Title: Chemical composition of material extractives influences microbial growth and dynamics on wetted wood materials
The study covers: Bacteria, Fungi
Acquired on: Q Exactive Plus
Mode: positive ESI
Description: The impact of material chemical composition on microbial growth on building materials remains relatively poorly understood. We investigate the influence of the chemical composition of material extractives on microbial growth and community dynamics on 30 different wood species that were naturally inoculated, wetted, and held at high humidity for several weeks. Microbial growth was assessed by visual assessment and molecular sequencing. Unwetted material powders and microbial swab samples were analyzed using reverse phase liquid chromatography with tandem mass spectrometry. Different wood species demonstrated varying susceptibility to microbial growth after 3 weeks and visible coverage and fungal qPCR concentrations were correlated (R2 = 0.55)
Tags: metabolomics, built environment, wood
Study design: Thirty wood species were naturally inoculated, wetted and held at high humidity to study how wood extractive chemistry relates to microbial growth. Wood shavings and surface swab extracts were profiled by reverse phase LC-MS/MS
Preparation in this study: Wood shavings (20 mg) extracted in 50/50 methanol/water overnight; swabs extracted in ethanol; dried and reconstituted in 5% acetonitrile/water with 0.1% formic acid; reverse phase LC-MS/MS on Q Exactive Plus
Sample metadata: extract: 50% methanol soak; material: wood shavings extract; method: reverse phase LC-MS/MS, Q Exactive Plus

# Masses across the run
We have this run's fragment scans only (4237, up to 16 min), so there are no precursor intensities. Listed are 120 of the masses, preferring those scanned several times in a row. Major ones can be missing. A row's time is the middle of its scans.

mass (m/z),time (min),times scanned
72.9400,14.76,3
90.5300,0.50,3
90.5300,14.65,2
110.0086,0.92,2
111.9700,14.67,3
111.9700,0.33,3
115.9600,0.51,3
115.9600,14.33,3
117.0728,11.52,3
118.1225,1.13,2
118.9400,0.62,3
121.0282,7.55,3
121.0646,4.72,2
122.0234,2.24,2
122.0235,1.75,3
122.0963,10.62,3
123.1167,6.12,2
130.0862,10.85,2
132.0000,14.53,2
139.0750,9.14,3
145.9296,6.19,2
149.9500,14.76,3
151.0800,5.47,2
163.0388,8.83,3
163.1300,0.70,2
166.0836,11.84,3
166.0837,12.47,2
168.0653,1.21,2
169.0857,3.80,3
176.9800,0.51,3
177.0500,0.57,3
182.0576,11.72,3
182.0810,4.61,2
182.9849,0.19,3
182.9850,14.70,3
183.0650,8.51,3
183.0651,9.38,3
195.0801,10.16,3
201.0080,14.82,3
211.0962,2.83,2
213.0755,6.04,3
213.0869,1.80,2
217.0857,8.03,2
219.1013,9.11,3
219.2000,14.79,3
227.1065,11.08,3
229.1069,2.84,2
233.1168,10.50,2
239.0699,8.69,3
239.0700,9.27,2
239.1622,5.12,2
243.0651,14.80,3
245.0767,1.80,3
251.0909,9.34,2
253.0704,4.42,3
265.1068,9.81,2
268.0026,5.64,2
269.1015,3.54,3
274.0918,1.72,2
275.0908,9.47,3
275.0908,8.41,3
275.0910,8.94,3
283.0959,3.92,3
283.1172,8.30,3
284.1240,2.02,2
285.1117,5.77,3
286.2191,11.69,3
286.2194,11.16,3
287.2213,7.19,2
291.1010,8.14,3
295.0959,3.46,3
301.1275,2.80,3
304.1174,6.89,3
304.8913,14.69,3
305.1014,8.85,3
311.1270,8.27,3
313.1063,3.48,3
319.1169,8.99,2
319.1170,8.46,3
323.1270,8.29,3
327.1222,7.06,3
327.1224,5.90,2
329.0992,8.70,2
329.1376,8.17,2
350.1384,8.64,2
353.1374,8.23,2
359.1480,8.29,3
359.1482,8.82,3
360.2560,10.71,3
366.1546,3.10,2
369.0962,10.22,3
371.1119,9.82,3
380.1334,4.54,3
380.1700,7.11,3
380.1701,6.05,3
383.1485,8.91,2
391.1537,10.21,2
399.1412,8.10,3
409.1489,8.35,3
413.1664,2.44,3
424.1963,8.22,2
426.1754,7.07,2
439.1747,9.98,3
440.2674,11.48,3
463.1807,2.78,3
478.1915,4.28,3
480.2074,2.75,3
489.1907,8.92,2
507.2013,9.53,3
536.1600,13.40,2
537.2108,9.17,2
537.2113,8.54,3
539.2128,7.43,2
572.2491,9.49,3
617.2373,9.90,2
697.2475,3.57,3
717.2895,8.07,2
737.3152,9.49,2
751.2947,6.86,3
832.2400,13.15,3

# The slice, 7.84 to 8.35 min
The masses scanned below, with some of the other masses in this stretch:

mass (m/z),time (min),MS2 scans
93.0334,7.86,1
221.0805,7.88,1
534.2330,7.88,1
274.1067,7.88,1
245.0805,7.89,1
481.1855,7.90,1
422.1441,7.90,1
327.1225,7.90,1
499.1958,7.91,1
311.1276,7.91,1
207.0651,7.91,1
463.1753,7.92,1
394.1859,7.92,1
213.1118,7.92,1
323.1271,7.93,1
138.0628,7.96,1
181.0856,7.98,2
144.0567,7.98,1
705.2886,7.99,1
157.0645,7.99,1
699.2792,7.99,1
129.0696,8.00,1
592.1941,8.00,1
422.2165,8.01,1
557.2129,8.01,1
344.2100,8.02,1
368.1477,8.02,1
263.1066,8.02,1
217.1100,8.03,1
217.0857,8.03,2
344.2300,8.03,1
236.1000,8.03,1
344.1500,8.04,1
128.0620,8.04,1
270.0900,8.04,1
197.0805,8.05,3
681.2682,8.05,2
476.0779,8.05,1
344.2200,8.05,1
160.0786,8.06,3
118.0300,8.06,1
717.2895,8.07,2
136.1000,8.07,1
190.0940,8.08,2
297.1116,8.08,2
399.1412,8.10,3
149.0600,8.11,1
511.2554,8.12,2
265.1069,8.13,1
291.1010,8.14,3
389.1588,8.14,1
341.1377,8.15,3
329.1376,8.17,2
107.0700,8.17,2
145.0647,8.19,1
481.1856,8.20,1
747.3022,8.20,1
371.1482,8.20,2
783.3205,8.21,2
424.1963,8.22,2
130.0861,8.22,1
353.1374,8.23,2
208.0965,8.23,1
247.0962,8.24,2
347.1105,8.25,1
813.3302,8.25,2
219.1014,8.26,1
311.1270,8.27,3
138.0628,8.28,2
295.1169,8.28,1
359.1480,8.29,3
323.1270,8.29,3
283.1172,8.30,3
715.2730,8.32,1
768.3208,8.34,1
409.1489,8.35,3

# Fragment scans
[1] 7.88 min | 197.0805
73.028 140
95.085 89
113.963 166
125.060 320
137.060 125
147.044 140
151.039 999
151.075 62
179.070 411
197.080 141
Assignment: [M+H]+ of C10H12O4; best candidate, uncertain: beta-Hydroxypropiovanillone, COc1cc(C(=O)CCO)ccc1O.
Structure candidates for C10H12O4 [M+H]+, most likely first:
beta-Hydroxypropiovanillone, COc1cc(C(=O)CCO)ccc1O 0.63
2,4'-dihydroxy-3'-methoxypropiophenone, COc1cc(C(=O)C(C)O)ccc1O 0.03
none of these 0.34
Peaks:
m/z 197.080 precursor
m/z 179.070 C10H11O3+ loss of H2O
m/z 151.075 C9H11O2+ loss of CH2O2
m/z 151.039 C8H7O3+ loss of C2H6O
m/z 147.044 C9H7O2+
m/z 137.060 C8H9O2+ loss of C2H4O2
m/z 125.060 C7H9O2+ loss of C3H4O2
m/z 95.085 C7H11+ loss of C3H2O4
m/z 73.028 C3H5O2+ loss of C7H8O2

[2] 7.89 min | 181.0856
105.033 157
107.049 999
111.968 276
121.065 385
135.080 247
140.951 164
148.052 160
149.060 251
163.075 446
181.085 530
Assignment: C10H13O3+; most likely C10H12O3 as [M+H]+. No structure assigned.
Peaks:
m/z 181.085 precursor
m/z 163.075 C10H11O2+ loss of H2O
m/z 149.060 C9H9O2+ loss of CH4O
m/z 135.080 C9H11O+ loss of CH2O2
m/z 121.065 C8H9O+ loss of C2H4O2
m/z 107.049 C7H7O+ loss of C3H6O2
m/z 105.033 C7H5O+ loss of C3H8O2

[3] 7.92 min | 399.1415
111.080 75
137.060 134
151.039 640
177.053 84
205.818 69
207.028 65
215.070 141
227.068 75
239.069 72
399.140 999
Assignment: C20H24NaO7+; most likely C20H24O7 as [M+Na]+. No structure assigned. Another ion of the same compound would help confirm this.
Peaks:
m/z 399.140 precursor
m/z 215.070 C13H11O3+ loss of C7H13NaO4
m/z 207.028 C10H7O5+ loss of C10H17NaO2
m/z 151.039 C8H7O3+
m/z 137.060 C8H9O2+
m/z 111.080 C7H11O+

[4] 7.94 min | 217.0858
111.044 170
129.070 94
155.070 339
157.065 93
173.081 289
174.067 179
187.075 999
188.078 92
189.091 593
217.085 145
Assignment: Composition C13H13O3+; not identified further.
Peaks:
m/z 217.085 precursor
m/z 189.091 C12H13O2+ loss of CO
m/z 187.075 C12H11O2+ loss of CH2O
m/z 157.065 C11H9O+ loss of C2H4O2
m/z 129.070 C10H9+ loss of C3H4O3
m/z 111.044 C6H7O2+ loss of C7H6O

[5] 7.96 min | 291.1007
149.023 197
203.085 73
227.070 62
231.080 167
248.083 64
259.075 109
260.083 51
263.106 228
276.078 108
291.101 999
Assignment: Tentative composition C19H15O3+.
Peaks:
m/z 291.101 precursor
m/z 263.106 C18H15O2+ loss of CO
m/z 259.075 C18H11O2+ loss of CH4O
m/z 231.080 C17H11O+ loss of C2H4O2
m/z 227.070 C14H11O3+ loss of C5H4
m/z 203.085 C16H11+ loss of C3H4O3
m/z 149.023 C8H5O3+ loss of C11H10

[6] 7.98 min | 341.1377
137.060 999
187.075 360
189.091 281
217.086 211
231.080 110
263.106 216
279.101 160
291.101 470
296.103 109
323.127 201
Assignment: Composition C20H21O5+; not identified further.
Peaks:
m/z 323.127 C20H19O4+ loss of H2O
m/z 291.101 C19H15O3+
m/z 279.101 C18H15O3+ loss of C2H6O2
m/z 263.106 C18H15O2+ loss of C2H6O3
m/z 231.080 C17H11O+
m/z 217.086 C13H13O3+ loss of C7H8O2
m/z 189.091 C12H13O2+ loss of C8H8O3
m/z 187.075 C12H11O2+ loss of C8H10O3
m/z 137.060 C8H9O2+

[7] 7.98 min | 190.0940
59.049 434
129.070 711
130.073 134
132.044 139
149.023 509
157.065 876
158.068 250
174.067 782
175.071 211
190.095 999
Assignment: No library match. No formula scored well. By mass alone: 59.049 C3H7O+.

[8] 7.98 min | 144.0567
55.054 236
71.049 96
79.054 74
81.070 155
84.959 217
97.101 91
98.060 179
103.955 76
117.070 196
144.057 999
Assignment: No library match. No formula scored well. By mass alone: 81.070 C6H9+, 79.054 C6H7+, 55.054 C4H7+.

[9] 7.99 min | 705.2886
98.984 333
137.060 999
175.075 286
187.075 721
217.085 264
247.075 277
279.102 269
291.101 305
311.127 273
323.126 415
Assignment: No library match. Ranked ion formulas (unconfirmed): C39H45O12+, score 0.27.

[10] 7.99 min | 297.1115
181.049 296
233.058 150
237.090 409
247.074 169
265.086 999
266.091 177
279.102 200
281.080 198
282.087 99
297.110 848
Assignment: C18H17O4+; most likely C18H16O4 as [M+H]+. No structure assigned.
Structure candidates for C18H16O4 [M+H]+, most likely first:
5-(4-hydroxy-3-methoxyphenyl)-3-methoxynaphthalen-2-ol, COc1cc(-c2cccc3cc(O)c(OC)cc23)ccc1O 0.50
2,3-dimethoxy-6-phenylnaphthalene-1,4-diol, COc1c(OC)c(O)c2cc(-c3ccccc3)ccc2c1O 0.09
8-(4-hydroxy-3-methoxyphenyl)-3-methoxynaphthalen-2-ol, COc1cc(-c2cccc3cc(OC)c(O)cc23)ccc1O 0.07
none of these 0.34
Peaks:
m/z 297.110 precursor
m/z 281.080 C17H13O4+ loss of CH4
m/z 279.102 C18H15O3+ loss of H2O
m/z 265.086 C17H13O3+ loss of CH4O
m/z 247.074 C17H11O2+
m/z 237.090 C16H13O2+ loss of C2H4O2
m/z 233.058 C16H9O2+
m/z 181.049 C9H9O4+ loss of C9H8

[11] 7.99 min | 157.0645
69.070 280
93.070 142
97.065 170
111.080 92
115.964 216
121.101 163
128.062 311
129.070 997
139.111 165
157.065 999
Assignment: Tentative composition C11H9O+.
Structure candidates for C11H8O [M+H]+, most likely first:
1-Naphthaldehyde, O=Cc1cccc2ccccc12 0.23
2-Naphthaldehyde, O=Cc1ccc2ccccc2c1 0.14
none of these 0.63
Peaks:
m/z 157.065 precursor
m/z 129.070 C10H9+ loss of CO

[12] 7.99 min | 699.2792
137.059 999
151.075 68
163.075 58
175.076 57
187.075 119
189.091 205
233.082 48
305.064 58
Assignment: Tentative composition C40H43O11+. Another ion of the same compound would help confirm this.
Peaks:
m/z 305.064 C15H13O7+
m/z 233.082 C13H13O4+
m/z 189.091 C12H13O2+
m/z 187.075 C12H11O2+
m/z 175.076 C11H11O2+
m/z 163.075 C10H11O2+
m/z 151.075 C9H11O2+
m/z 137.059 C8H9O2+

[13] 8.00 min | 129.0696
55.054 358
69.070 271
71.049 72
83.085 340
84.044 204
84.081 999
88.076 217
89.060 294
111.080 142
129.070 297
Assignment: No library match. No formula scored well. By mass alone: 55.054 C4H7+.

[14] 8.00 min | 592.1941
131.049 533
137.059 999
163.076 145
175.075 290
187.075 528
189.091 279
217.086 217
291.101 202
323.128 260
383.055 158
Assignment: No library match. Ranked ion formulas (unconfirmed): C35H30NO8+, score 0.11.

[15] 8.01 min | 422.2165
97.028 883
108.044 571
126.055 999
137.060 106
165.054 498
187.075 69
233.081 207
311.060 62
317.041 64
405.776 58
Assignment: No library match. Ranked ion formulas (unconfirmed): C22H32NO7+, score 0.40.

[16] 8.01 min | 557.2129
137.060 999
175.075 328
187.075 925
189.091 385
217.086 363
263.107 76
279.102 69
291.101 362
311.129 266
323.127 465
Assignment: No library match. Ranked ion formulas (unconfirmed): C31H34NaO8+, score 0.28; C26H38O11P+, score 0.21; C28H33N2O10+, score 0.09.

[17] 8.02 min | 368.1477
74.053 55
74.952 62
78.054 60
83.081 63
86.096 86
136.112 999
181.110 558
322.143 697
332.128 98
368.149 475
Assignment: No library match. Ranked ion formulas (unconfirmed): C21H22NO5+, score 0.79; C19H23NNaO5+, score 0.16. If right, neutral C21H21NO5, [M+H]+. Under C21H22NO5+: fragment formulas: 332.128 C21H18NO3+, 322.143 C20H20NO3+, 136.112 C9H14N+, 86.096 C5H12N+, 78.054 C2H8NO2+. Losses from the precursor: CH2O2 to 322.143.

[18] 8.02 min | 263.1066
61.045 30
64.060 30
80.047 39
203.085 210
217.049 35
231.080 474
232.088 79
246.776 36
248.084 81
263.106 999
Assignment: Tentative composition C18H15O2+.
Structure candidates for C18H14O2 [M+H]+, most likely first:
2-methoxy-5H-naphtho[1,2-c]chromene, COc1ccc2c3c(ccc2c1)-c1ccccc1OC3 0.09
3-methoxy-5H-naphtho[1,2-c]chromene, COc1ccc2ccc3c(c2c1)COc1ccccc1-3 0.03
COC(=O)C12C3c4ccccc4C1C2c1ccccc13 0.03
none of these 0.85
Peaks:
m/z 263.106 precursor
m/z 231.080 C17H11O+ loss of CH4O
m/z 203.085 C16H11+ loss of C2H4O2

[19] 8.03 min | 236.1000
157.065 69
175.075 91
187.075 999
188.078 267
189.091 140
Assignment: Tentative composition C13H15O4+. The selected precursor is its M+1 isotope peak.

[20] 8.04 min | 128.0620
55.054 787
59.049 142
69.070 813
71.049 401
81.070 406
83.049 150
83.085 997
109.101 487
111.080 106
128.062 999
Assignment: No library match. No formula scored well.

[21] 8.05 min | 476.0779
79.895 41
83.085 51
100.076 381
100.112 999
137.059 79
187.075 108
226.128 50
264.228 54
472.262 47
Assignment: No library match. No formula scored well. By mass alone: 100.112 C6H14N+, 83.085 C6H11+.

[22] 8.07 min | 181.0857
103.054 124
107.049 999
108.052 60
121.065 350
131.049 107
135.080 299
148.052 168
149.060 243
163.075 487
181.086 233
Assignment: Level 3: related to the [M+H-H2O]+ ion of Vanylglycol, COc1cc(C(O)CO)ccc1O, with +CH2 (+14.0157 Da). Ion formula C10H13O3+. Treat the relationship as a lead only.
Peaks:
m/z 181.086 precursor
m/z 163.075 C10H11O2+ loss of H2O
m/z 149.060 C9H9O2+ loss of CH4O
m/z 135.080 C9H11O+ loss of CH2O2
m/z 121.065 C8H9O+ loss of C2H4O2
m/z 107.049 C7H7O+ loss of C3H6O2

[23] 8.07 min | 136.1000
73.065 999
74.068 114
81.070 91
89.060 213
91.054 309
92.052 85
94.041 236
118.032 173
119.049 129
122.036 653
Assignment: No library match. No formula scored well. By mass alone: 91.054 C7H7+, 81.070 C6H9+. Possible markers: 91.054 (benzyl or tropylium).

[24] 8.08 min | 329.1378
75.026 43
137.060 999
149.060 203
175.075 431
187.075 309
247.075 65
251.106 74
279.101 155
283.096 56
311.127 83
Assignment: Composition C19H21O5+; not identified further.
Peaks:
m/z 311.127 C19H19O4+ loss of H2O
m/z 283.096 C17H15O4+ loss of C2H6O
m/z 279.101 C18H15O3+
m/z 251.106 C17H15O2+ loss of C2H6O3
m/z 247.075 C17H11O2+
m/z 187.075 C12H11O2+ loss of C7H10O3
m/z 175.075 C11H11O2+ loss of C8H10O3
m/z 149.060 C9H9O2+ loss of C10H12O3
m/z 137.060 C8H9O2+ loss of C11H12O3

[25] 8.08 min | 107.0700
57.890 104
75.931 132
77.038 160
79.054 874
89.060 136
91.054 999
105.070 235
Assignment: C4H11O3+; most likely C4H10O3 as [M+H]+. No structure assigned.

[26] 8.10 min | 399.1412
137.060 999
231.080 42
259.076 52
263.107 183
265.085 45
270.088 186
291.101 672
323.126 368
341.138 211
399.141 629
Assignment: Tentative composition C20H24NaO7+. Another ion of the same compound would help confirm this.
Peaks:
m/z 399.141 precursor
m/z 263.107 C18H15O2+
m/z 259.076 C18H11O2+
m/z 231.080 C17H11O+
m/z 137.060 C8H9O2+

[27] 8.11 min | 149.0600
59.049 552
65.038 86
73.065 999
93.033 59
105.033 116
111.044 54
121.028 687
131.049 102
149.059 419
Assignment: Composition C9H9O2+; not identified further.

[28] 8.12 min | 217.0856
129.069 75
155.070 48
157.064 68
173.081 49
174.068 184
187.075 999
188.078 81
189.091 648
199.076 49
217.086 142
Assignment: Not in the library, but it fragments like 2-Methoxy-1-naphthaldehyde (COc1ccc2ccccc2c1C=O) offset by +30.0106 = +CH2O. Ion C13H13O3+, neutral C13H12O3. Treat the relationship as a lead only.
Peaks:
m/z 217.086 precursor
m/z 189.091 C12H13O2+ loss of CO
m/z 187.075 C12H11O2+ loss of CH2O
m/z 157.064 C11H9O+ loss of C2H4O2
m/z 129.069 C10H9+ loss of C3H4O3

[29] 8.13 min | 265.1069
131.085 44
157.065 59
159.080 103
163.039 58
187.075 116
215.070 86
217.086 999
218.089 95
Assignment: Composition C14H17O5+; not identified further.
Peaks:
m/z 217.086 C13H13O3+ loss of CH4O2
m/z 215.070 C13H11O3+
m/z 187.075 C12H11O2+ loss of C2H6O3
m/z 163.039 C9H7O3+ loss of C5H10O2
m/z 159.080 C11H11O+ loss of C3H6O4
m/z 157.065 C11H9O+ loss of C3H8O4
m/z 131.085 C10H11+ loss of C4H6O5

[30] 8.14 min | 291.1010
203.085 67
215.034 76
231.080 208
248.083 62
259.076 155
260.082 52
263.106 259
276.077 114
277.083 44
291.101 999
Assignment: Composition C19H15O3+; not identified further.
Peaks:
m/z 291.101 precursor
m/z 263.106 C18H15O2+ loss of CO
m/z 259.076 C18H11O2+ loss of CH4O
m/z 231.080 C17H11O+ loss of C2H4O2
m/z 203.085 C16H11+ loss of C3H4O3

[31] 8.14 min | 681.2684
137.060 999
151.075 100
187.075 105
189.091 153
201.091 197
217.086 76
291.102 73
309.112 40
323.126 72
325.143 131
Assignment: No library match. Ranked ion formulas (unconfirmed): C40H41O10+, score 0.14.

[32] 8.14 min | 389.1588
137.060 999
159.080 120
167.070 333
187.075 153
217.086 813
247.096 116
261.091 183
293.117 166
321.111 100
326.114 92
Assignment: Likely Medioresil, COc1cc(C2OCC3C(c4cc(OC)c(O)c(OC)c4)OCC23)ccc1O (C21H24O7, [M+H]+).
Structure candidates for C21H24O7 [M+H]+, most likely first:
Medioresil, COc1cc(C2OCC3C(c4cc(OC)c(O)c(OC)c4)OCC23)ccc1O 0.73
COc1cc(C2CCC3C(c4ccc(O)c(OC)c4)OC(O)(O)C23)ccc1O 0.05
COc1cc(C2OCC3C(c4cc(O)c(OC)c(OC)c4)OCC23)ccc1O 0.05
none of these 0.17
Peaks:
m/z 321.111 C20H17O4+
m/z 293.117 C19H17O3+
m/z 261.091 C18H13O2+
m/z 247.096 C14H15O4+ loss of C7H10O3
m/z 217.086 C13H13O3+ loss of C8H12O4
m/z 187.075 C12H11O2+
m/z 167.070 C9H11O3+
m/z 159.080 C11H11O+
m/z 137.060 C8H9O2+

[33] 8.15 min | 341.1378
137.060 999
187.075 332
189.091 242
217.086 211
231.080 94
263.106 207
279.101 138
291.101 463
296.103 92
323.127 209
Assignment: Composition C20H21O5+; not identified further.
Peaks:
m/z 323.127 C20H19O4+ loss of H2O
m/z 291.101 C19H15O3+
m/z 279.101 C18H15O3+ loss of C2H6O2
m/z 263.106 C18H15O2+ loss of C2H6O3
m/z 231.080 C17H11O+
m/z 217.086 C13H13O3+ loss of C7H8O2
m/z 189.091 C12H13O2+ loss of C8H8O3
m/z 187.075 C12H11O2+ loss of C8H10O3
m/z 137.060 C8H9O2+

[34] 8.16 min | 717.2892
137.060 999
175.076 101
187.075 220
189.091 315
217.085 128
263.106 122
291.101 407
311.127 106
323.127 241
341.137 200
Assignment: Tentative composition C40H45O12+.
Structure candidates for C20H22O6 [2M+H]+, most likely first:
pinoresinol, COc1cc(C2OCC3C(c4ccc(O)c(OC)c4)OCC23)ccc1O 0.10
none of these 0.90
Peaks:
m/z 341.137 C20H21O5+
m/z 323.127 C20H19O4+
m/z 311.127 C19H19O4+
m/z 291.101 C19H15O3+
m/z 263.106 C18H15O2+
m/z 217.085 C13H13O3+
m/z 189.091 C12H13O2+
m/z 187.075 C12H11O2+
m/z 175.076 C11H11O2+
m/z 137.060 C8H9O2+

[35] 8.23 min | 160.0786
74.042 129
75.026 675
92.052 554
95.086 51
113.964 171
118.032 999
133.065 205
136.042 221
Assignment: Tentative composition C7H14NOS+.
Peaks:
m/z 118.032 C4H8NOS+ loss of C3H6
m/z 95.086 C7H11+ loss of H3NOS
m/z 92.052 C3H10NS+ loss of C4H4O
m/z 75.026 C3H7S+ loss of C4H7NO

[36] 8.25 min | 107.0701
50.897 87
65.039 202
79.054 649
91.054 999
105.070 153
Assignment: Composition C4H11O3+; not identified further. A better scan would help confirm this. Much of the strong signal is not assigned to this ion.

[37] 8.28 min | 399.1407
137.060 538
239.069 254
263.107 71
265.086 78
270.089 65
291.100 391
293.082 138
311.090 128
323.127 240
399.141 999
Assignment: Tentative composition C20H24NaO7+. Another ion of the same compound would help confirm this.
Peaks:
m/z 399.141 precursor
m/z 293.082 C18H13O4+
m/z 263.107 C18H15O2+
m/z 137.060 C8H9O2+

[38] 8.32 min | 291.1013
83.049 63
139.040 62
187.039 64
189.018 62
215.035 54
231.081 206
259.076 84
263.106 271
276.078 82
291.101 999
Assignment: Tentative composition C19H15O3+.
Peaks:
m/z 291.101 precursor
m/z 263.106 C18H15O2+ loss of CO
m/z 259.076 C18H11O2+ loss of CH4O
m/z 231.081 C17H11O+ loss of C2H4O2
m/z 187.039 C11H7O3+ loss of C8H8
m/z 139.040 C7H7O3+ loss of C12H8
m/z 83.049 C5H7O+

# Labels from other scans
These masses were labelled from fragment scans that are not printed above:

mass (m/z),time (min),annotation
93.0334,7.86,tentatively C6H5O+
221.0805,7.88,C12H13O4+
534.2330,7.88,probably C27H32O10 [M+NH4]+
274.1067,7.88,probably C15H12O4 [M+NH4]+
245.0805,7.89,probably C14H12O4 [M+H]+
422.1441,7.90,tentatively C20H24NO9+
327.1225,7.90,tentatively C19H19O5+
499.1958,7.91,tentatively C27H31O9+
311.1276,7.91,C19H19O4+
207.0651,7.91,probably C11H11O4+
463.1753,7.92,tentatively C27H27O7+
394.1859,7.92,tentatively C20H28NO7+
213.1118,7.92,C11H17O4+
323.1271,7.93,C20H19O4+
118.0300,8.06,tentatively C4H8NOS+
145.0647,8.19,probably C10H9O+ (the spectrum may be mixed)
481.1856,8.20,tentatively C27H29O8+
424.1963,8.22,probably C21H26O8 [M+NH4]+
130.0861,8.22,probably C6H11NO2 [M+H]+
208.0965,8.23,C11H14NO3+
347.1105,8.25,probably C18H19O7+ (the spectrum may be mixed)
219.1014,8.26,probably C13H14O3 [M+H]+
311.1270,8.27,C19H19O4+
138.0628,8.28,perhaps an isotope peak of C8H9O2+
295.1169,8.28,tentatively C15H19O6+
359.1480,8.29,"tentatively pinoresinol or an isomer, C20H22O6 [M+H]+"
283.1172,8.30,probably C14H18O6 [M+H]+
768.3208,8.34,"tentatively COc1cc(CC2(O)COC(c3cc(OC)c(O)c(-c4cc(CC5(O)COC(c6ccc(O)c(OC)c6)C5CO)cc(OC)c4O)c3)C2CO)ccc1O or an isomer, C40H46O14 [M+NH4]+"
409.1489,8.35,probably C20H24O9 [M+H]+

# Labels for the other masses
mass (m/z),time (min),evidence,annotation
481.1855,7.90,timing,probably [M+H-2H2O]+ of the molecule that gives 534.2330 (C27H32O10)
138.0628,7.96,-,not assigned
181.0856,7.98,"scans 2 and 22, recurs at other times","probably C10H12O3 [M+H]+ (perhaps background, or a peak's tail)"
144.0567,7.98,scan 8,not assigned
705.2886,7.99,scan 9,not assigned
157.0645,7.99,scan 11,tentatively C11H9O+
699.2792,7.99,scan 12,tentatively C40H43O11+
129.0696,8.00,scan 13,not assigned
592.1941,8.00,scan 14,not assigned
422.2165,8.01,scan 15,not assigned
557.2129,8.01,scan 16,not assigned
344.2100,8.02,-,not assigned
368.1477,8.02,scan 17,not assigned
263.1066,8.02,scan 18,tentatively C18H15O2+
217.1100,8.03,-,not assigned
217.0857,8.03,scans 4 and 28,C13H13O3+
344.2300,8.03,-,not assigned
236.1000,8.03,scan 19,perhaps an isotope peak of C13H15O4+
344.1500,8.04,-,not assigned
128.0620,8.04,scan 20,not assigned
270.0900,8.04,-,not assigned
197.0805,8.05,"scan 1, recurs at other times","tentatively beta-Hydroxypropiovanillone, C10H12O4 [M+H]+ (perhaps background, or a peak's tail)"
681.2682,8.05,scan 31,not assigned
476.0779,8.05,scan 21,not assigned
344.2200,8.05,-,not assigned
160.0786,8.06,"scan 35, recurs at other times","tentatively C7H14NOS+ (perhaps background, or a peak's tail)"
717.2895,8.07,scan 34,tentatively C40H45O12+
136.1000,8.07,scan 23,not assigned
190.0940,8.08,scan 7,not assigned
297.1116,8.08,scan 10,probably C18H16O4 [M+H]+
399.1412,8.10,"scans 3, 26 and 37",probably C20H24O7 [M+Na]+
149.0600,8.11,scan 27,probably C9H9O2+
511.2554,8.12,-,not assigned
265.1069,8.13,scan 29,C14H17O5+
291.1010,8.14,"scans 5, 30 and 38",tentatively C19H15O3+
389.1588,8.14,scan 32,"likely Medioresil, C21H24O7 [M+H]+"
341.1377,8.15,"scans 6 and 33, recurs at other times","C20H21O5+ (perhaps background, or a peak's tail)"
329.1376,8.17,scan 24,C19H21O5+
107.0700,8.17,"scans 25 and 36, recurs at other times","probably C4H10O3 [M+H]+ (perhaps background, or a peak's tail)"
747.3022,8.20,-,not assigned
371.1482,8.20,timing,probably [M+H-H2O]+ of the molecule that gives 389.1588 (likely Medioresil)
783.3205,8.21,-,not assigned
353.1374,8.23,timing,probably [M+H-2H2O]+ of the molecule that gives 389.1588 (likely Medioresil)
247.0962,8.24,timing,probably [M+H-2H2O]+ of the molecule that gives 283.1172 (C14H18O6)
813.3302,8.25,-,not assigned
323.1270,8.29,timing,probably [M+H-2H2O]+ of the molecule that gives 359.1480 (tentatively pinoresinol or an isomer)
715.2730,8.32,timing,probably [M+H-2H2O]+ of the molecule that gives 768.3208 (C40H46O14)

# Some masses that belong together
- At 7.88 min, 2 masses probably come from one molecule, C27H32O10: 534.2330 [M+NH4]+ and 481.1855 [M+H-2H2O]+.
- At 8.14 min, 3 masses probably come from one molecule, likely Medioresil (C21H24O7): 389.1588 [M+H]+, 371.1482 [M+H-H2O]+ and 353.1374 [M+H-2H2O]+.
- At 8.29 min, 2 masses probably come from one molecule, tentatively pinoresinol or an isomer (C20H22O6): 359.1480 [M+H]+ and 323.1270 [M+H-2H2O]+.
- At 8.30 min, 2 masses probably come from one molecule, C14H18O6: 283.1172 [M+H]+ and 247.0962 [M+H-2H2O]+.
- At 8.34 min, 2 masses probably come from one molecule, tentatively COc1cc(CC2(O)COC(c3cc(OC)c(O)c(-c4cc(CC5(O)COC(c6ccc(O)c(OC)c6)C5CO)cc(OC)c4O)c3)C2CO)ccc1O or an isomer (C40H46O14): 768.3208 [M+NH4]+ and 715.2730 [M+H-2H2O]+.